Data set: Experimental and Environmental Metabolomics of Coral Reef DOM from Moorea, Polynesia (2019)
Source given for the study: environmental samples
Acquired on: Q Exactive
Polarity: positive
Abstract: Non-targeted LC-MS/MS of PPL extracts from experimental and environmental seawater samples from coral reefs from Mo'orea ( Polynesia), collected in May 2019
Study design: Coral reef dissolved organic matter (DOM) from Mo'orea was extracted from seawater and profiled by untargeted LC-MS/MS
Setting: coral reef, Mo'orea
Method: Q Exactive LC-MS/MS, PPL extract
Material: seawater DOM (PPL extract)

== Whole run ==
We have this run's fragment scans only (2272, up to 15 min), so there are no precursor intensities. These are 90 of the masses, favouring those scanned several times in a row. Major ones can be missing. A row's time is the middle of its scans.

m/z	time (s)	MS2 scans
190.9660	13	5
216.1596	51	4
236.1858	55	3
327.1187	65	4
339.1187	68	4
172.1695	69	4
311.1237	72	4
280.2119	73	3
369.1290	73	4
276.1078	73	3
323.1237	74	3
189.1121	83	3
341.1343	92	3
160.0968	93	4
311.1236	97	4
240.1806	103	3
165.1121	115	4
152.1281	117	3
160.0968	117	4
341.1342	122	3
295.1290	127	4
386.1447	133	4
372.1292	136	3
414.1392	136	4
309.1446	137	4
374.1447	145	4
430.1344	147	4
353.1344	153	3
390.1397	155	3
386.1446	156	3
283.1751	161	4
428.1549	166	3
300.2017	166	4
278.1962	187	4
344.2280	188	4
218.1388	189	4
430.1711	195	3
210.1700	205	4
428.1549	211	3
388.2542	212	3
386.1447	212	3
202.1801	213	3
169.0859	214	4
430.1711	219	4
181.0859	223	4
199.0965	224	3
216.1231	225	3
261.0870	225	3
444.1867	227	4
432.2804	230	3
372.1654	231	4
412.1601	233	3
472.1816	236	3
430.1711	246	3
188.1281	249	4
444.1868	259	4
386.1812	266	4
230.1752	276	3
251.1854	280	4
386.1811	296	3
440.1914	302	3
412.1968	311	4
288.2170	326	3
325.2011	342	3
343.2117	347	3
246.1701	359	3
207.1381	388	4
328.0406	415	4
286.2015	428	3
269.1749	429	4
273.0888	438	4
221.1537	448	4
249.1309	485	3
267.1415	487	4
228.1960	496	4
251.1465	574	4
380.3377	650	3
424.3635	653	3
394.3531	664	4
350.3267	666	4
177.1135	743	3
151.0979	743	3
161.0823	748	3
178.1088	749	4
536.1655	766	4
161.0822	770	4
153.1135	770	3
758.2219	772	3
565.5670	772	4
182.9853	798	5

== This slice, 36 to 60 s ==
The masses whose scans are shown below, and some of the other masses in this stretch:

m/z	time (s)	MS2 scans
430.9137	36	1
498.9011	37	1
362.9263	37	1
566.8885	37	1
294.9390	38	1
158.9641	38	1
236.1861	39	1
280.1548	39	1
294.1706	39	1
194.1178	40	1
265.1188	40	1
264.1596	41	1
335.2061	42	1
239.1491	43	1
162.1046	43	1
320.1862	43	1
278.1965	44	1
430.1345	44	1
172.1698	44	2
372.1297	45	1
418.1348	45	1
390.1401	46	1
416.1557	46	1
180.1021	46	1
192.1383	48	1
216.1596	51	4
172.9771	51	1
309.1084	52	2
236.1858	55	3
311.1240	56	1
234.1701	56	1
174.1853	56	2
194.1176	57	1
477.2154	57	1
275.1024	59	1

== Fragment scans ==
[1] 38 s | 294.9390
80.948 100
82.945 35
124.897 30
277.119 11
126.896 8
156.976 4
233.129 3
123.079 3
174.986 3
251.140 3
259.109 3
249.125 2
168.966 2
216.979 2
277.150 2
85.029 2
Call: Likely salt cluster ion. A better scan would help confirm this.

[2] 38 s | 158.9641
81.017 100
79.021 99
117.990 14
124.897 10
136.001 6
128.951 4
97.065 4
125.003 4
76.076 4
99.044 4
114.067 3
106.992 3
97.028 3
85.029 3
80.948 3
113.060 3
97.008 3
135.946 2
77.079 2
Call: Likely salt cluster ion. A better scan would help confirm this.

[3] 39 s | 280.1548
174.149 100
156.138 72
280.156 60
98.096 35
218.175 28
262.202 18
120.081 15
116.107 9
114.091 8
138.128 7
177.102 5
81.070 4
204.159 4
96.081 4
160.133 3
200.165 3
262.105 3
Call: Tentative composition C15H22NO4+.

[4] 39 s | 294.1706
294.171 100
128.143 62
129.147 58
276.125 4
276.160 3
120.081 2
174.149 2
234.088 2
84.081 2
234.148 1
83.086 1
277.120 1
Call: Composition C16H24NO4+; not identified further. A better scan would help confirm this.
Assigned peaks: 294.171 precursor | 276.160 C16H22NO3+ (loss of H2O) | 128.143 C8H18N+

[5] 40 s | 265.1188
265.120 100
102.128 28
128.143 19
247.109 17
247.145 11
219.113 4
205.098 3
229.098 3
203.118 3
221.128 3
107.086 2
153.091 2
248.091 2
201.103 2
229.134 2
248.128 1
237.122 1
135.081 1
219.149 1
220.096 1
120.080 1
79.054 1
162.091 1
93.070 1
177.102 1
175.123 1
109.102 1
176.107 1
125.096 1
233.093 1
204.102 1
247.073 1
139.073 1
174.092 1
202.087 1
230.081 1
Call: Precursor loses H2O to 247.109, 2 H2O to 229.098, CH2O2 to 219.113, C2H4O2 to 205.098. By mass alone: 153.091 C9H13O2+, 107.086 C8H11+.

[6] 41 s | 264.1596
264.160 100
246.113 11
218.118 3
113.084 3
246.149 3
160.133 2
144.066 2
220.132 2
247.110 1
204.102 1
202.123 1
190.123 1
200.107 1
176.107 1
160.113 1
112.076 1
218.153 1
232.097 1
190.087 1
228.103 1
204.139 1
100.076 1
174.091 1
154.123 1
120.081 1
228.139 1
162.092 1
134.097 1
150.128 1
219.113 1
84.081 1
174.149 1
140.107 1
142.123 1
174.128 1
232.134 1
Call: Composition C15H22NO3+; not identified further.
Assigned peaks: 264.160 precursor | 246.149 C15H20NO2+ (loss of H2O) | 232.134 C14H18NO2+ (loss of CH4O) | 228.139 C15H18NO+ (loss of 2 H2O) | 218.118 C13H16NO2+ (loss of C2H6O) | 204.139 C13H18NO+ (loss of C2H4O2) | 204.102 C12H14NO2+ (loss of C3H8O) | 202.123 C13H16NO+ (loss of C2H6O2) | 200.107 C13H14NO+ | 190.123 C12H16NO+ (loss of C3H6O2) | 190.087 C11H12NO2+ (loss of C4H10O) | 176.107 C11H14NO+ (loss of C4H8O2) | 174.128 C12H16N+ (loss of C3H6O3) | 174.091 C11H12NO+ (loss of C4H10O2) | 162.092 C10H12NO+ | 160.133 C8H18NO2+ | 160.113 C11H14N+ | 154.123 C9H16NO+ | 150.128 C10H16N+ | 144.066 C6H10NO3+ | 142.123 C8H16NO+ | 140.107 C8H14NO+ | 134.097 C9H12N+ | 120.081 C8H10N+ | 112.076 C6H10NO+ | 100.076 C5H10NO+ | 84.081 C5H10N+

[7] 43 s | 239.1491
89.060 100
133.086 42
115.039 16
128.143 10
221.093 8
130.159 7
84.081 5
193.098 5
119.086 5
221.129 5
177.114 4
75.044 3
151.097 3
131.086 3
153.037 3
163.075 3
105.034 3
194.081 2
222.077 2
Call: [M+H]+ of C10H22O6, probably pentaethylene glycol, OCCOCCOCCOCCOCCO.
Candidates for C10H22O6 [M+H]+, with the chance of each: pentaethylene glycol, OCCOCCOCCOCCOCCO: 0.83 | not listed: 0.17
Assigned peaks: 133.086 C6H13O3+ | 119.086 C9H11+ | 115.039 C5H7O3+ | 89.060 C4H9O2+

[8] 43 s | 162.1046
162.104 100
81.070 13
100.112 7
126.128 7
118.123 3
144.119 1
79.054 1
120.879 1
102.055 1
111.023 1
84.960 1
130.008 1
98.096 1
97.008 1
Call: C8H17ClN+; most likely C8H16ClN as [M+H]+. No structure assigned. A better scan would help confirm this.
Assigned peaks: 162.104 precursor | 126.128 C8H16N+ (loss of HCl) | 100.112 C6H14N+ (loss of C2H3Cl) | 98.096 C6H12N+ (loss of C2H5Cl) | 81.070 C6H9+

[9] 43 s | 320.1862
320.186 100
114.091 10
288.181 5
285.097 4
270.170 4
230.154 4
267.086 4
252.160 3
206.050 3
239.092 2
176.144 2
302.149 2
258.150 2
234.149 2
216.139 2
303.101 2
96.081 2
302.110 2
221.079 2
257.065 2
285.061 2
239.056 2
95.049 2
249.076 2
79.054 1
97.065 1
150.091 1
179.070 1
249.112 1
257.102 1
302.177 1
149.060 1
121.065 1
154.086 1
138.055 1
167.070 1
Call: C18H26NO4+; most likely C18H25NO4 as [M+H]+. No structure assigned.
Assigned peaks: 320.186 precursor | 270.170 C14H24NO4+ (loss of C4H2) | 258.150 C16H20NO2+ (loss of C2H6O2) | 252.160 C14H22NO3+ (loss of C4H4O) | 249.112 C14H17O4+ (loss of C4H9N) | 234.149 C14H20NO2+ (loss of C4H6O2) | 230.154 C15H20NO+ (loss of C3H6O3) | 216.139 C14H18NO+ | 179.070 C10H11O3+ | 176.144 C12H18N+ | 167.070 C9H11O3+ | 154.086 C8H12NO2+ | 150.091 C9H12NO+ | 149.060 C9H9O2+ | 138.055 C7H8NO2+ | 121.065 C8H9O+ | 114.091 C6H12NO+ | 97.065 C6H9O+ | 96.081 C6H10N+ | 95.049 C6H7O+ | 79.054 C6H7+

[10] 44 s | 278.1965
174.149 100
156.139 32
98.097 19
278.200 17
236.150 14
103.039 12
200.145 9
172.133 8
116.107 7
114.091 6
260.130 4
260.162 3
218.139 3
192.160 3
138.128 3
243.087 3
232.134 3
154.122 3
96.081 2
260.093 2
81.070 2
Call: C13H28NO5+; most likely C13H27NO5 as [M+H]+. No structure assigned.
Assigned peaks: 236.150 C10H22NO5+ (loss of C3H6) | 174.149 C9H20NO2+ | 172.133 C9H18NO2+ | 156.139 C9H18NO+ | 116.107 C6H14NO+ | 114.091 C6H12NO+ | 103.039 C4H7O3+ | 98.097 C6H12N+

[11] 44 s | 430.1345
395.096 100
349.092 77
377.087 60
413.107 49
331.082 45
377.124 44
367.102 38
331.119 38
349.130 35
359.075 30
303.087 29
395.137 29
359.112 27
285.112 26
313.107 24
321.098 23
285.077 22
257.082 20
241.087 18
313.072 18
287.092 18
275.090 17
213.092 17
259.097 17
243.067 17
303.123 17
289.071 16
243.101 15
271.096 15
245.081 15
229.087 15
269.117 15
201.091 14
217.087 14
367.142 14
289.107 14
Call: C18H24NO11+; most likely C18H20O11 as [M+NH4]+. No structure assigned.
Assigned peaks: 377.087 C18H17O9+ (loss of 2 H2O + NH3) | 367.102 C17H19O9+ (loss of CH5NO2) | 349.092 C17H17O8+ | 331.082 C17H15O7+ | 321.098 C16H17O7+ | 313.072 C17H13O6+ | 303.123 C17H19O5+ | 303.087 C16H15O6+ | 289.107 C16H17O5+ | 289.071 C15H13O6+ | 287.092 C16H15O5+ | 285.112 C17H17O4+ | 285.077 C16H13O5+ | 271.096 C16H15O4+ | 269.117 C17H17O3+ | 259.097 C15H15O4+ | 257.082 C15H13O4+ | 245.081 C14H13O4+ | 243.101 C15H15O3+ | 229.087 C14H13O3+ | 217.087 C13H13O3+ | 213.092 C14H13O2+ | 201.091 C13H13O2+

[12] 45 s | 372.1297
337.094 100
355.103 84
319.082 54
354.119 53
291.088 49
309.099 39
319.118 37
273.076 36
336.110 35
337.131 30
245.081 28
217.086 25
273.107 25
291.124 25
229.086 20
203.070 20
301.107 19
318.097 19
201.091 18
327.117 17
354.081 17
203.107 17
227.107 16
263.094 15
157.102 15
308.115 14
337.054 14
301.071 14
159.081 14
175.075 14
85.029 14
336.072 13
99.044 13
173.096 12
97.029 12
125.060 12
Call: Composition C16H22NO9+; not identified further.
Assigned peaks: 355.103 C16H19O9+ (loss of NH3) | 354.119 C16H20NO8+ (loss of H2O) | 319.082 C16H15O7+ (loss of 2 H2O + NH3) | 318.097 C16H16NO6+ (loss of 3 H2O) | 301.071 C16H13O6+ | 273.076 C15H13O5+ | 245.081 C14H13O4+ | 229.086 C14H13O3+ | 227.107 C15H15O2+ | 217.086 C13H13O3+ | 203.107 C13H15O2+ | 203.070 C12H11O3+ | 201.091 C13H13O2+ | 175.075 C11H11O2+ | 173.096 C12H13O+ | 159.081 C11H11O+ | 157.102 C12H13+ | 125.060 C7H9O2+ | 99.044 C5H7O2+ | 97.029 C5H5O2+ | 85.029 C4H5O2+

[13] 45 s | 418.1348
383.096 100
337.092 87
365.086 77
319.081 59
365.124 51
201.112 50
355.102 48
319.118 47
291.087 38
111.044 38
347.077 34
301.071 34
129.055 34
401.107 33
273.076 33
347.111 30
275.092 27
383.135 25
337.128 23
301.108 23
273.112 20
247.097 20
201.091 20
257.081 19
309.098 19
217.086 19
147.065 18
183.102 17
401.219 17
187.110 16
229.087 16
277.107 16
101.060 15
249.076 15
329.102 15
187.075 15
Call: C17H24NO11+; most likely C17H20O11 as [M+NH4]+. No structure assigned.
Assigned peaks: 401.107 C17H21O11+ (loss of NH3) | 365.086 C17H17O9+ (loss of 2 H2O + NH3) | 355.102 C16H19O9+ (loss of CH5NO2) | 347.077 C17H15O8+ | 337.092 C16H17O8+ | 319.081 C16H15O7+ | 301.071 C16H13O6+ | 291.087 C15H15O6+ | 277.107 C15H17O5+ | 275.092 C15H15O5+ | 273.112 C16H17O4+ | 273.076 C15H13O5+ | 257.081 C15H13O4+ | 249.076 C13H13O5+ | 247.097 C14H15O4+ | 229.087 C14H13O3+ | 217.086 C13H13O3+ | 201.112 C10H17O4+ | 201.091 C13H13O2+ | 187.075 C12H11O2+ | 183.102 C10H15O3+ | 147.065 C6H11O4+ | 129.055 C6H9O3+ | 111.044 C6H7O2+ | 101.060 C5H9O2+

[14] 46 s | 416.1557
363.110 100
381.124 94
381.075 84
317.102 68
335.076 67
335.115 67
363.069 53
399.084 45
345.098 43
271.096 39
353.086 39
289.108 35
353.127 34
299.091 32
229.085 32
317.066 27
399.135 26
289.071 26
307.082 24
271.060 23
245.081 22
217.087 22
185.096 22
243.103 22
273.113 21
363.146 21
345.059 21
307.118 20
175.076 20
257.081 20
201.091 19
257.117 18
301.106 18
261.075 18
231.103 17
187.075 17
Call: Composition C18H26NO10+; not identified further. A better scan would help confirm this.

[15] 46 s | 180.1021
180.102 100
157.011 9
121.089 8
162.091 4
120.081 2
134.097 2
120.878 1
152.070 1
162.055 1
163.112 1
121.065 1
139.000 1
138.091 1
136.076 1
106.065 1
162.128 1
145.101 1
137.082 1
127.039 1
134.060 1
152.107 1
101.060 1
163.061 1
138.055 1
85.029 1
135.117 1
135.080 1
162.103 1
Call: C10H14NO2+; most likely C10H13NO2 as [M+H]+. No structure assigned.
Assigned peaks: 180.102 precursor | 162.091 C10H12NO+ (loss of H2O) | 152.107 C9H14NO+ (loss of CO) | 152.070 C8H10NO2+ (loss of C2H4) | 138.091 C8H12NO+ (loss of C2H2O) | 138.055 C7H8NO2+ (loss of C3H6) | 136.076 C8H10NO+ (loss of C2H4O) | 135.080 C9H11O+ (loss of CH3NO) | 134.097 C9H12N+ (loss of CH2O2) | 134.060 C8H8NO+ (loss of C2H6O) | 121.089 C8H11N+• | 121.065 C8H9O+ (loss of C2H5NO) | 120.081 C8H10N+ (loss of C2H4O2) | 106.065 C7H8N+ (loss of C3H6O2) | 101.060 C5H9O2+ (loss of C5H5N) | 85.029 C4H5O2+ (loss of C6H9N)

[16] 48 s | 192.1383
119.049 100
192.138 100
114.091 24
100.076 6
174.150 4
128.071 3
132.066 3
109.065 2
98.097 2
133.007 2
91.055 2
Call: [M+H]+ of C12H17NO, probably DEET, CCN(CC)C(=O)c1cccc(C)c1.
Candidates for C12H17NO [M+H]+, with the chance of each: DEET, CCN(CC)C(=O)c1cccc(C)c1: 0.77 | N,N-diethyl-4-methylbenzamide, CCN(CC)C(=O)c1ccc(C)cc1: 0.05 | not listed: 0.18
Assigned peaks: 192.138 precursor | 119.049 C8H7O+ (loss of C4H11N) | 114.091 C6H12NO+ (loss of C6H6) | 100.076 C5H10NO+ (loss of C7H8)

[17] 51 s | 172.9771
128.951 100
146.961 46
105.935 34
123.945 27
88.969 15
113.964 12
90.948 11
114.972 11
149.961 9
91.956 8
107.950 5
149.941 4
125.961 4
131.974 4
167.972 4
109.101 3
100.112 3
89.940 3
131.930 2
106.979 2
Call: Likely inorganic or metal-containing ion.

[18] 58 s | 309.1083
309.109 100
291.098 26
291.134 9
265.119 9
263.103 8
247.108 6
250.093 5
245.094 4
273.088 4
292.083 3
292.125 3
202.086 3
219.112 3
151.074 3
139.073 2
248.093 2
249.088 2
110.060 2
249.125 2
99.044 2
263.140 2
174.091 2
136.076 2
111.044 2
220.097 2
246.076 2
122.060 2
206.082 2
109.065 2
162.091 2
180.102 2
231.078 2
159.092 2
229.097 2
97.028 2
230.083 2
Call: C14H17N2O6+; most likely C14H16N2O6 as [M+H]+. No structure assigned.
Candidates for C14H16N2O6 [M+H]+, with the chance of each: Indicaxanthin, O=C([O-])C1=CC(=CC=[N+]2CCCC2C(=O)O)CC(C(=O)O)N1: 0.10 | not listed: 0.90
Assigned peaks: 309.109 precursor | 291.098 C14H15N2O5+ (loss of H2O) | 273.088 C14H13N2O4+ (loss of 2 H2O) | 265.119 C13H17N2O4+ (loss of CO2) | 263.103 C13H15N2O4+ (loss of CH2O2) | 249.088 C12H13N2O4+ (loss of C2H4O2) | 248.093 C13H14NO4+ (loss of CH3NO2) | 247.108 C13H15N2O3+ (loss of CH2O3) | 246.076 C13H12NO4+ (loss of CH5NO2) | 229.097 C13H13N2O2+ (loss of CH4O4) | 220.097 C12H14NO3+ (loss of C2H3NO3) | 219.112 C12H15N2O2+ (loss of C2H2O4) | 206.082 C11H12NO3+ | 202.086 C12H12NO2+ | 180.102 C10H14NO2+ | 174.091 C11H12NO+ | 162.091 C10H12NO+ | 159.092 C10H11N2+ | 136.076 C8H10NO+ | 122.060 C7H8NO+ | 111.044 C6H7O2+ | 110.060 C6H8NO+ | 109.065 C7H9O+ | 99.044 C5H7O2+ | 97.028 C5H5O2+

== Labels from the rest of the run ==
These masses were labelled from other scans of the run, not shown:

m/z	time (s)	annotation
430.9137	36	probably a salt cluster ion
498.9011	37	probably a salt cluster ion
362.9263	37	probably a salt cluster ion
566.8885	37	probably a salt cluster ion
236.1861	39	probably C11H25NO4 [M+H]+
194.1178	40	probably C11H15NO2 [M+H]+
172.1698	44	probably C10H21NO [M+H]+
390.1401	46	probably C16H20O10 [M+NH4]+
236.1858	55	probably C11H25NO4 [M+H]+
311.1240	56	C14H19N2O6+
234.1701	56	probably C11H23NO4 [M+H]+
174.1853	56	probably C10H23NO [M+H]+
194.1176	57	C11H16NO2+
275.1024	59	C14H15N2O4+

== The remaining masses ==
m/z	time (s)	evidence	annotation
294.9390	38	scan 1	probably a salt cluster ion
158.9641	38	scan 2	probably a salt cluster ion
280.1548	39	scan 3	tentatively C15H22NO4+
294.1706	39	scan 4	probably C16H24NO4+
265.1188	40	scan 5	not assigned
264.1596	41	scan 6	C15H22NO3+
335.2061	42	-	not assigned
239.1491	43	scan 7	likely pentaethylene glycol, C10H22O6 [M+H]+, usually a lab contaminant
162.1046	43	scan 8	probably C8H16ClN [M+H]+
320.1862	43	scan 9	probably C18H25NO4 [M+H]+
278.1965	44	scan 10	probably C13H27NO5 [M+H]+
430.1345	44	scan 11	probably C18H20O11 [M+NH4]+
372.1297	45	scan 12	C16H22NO9+
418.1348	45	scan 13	probably C17H20O11 [M+NH4]+
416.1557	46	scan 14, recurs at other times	probably C18H26NO10+ (perhaps background, or a peak's tail)
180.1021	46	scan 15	probably C10H13NO2 [M+H]+
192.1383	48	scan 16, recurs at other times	likely DEET, C12H17NO [M+H]+ (perhaps background, or a peak's tail)
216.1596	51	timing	probably [M+H-H2O]+ of the molecule that gives 234.1701 (C11H23NO4)
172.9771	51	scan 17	probably an inorganic or metal-containing ion
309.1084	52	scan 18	probably C14H16N2O6 [M+H]+
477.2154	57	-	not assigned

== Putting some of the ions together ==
- At 56 s, 2 masses probably come from one molecule, C11H23NO4: 234.1701 [M+H]+ and 216.1596 [M+H-H2O]+.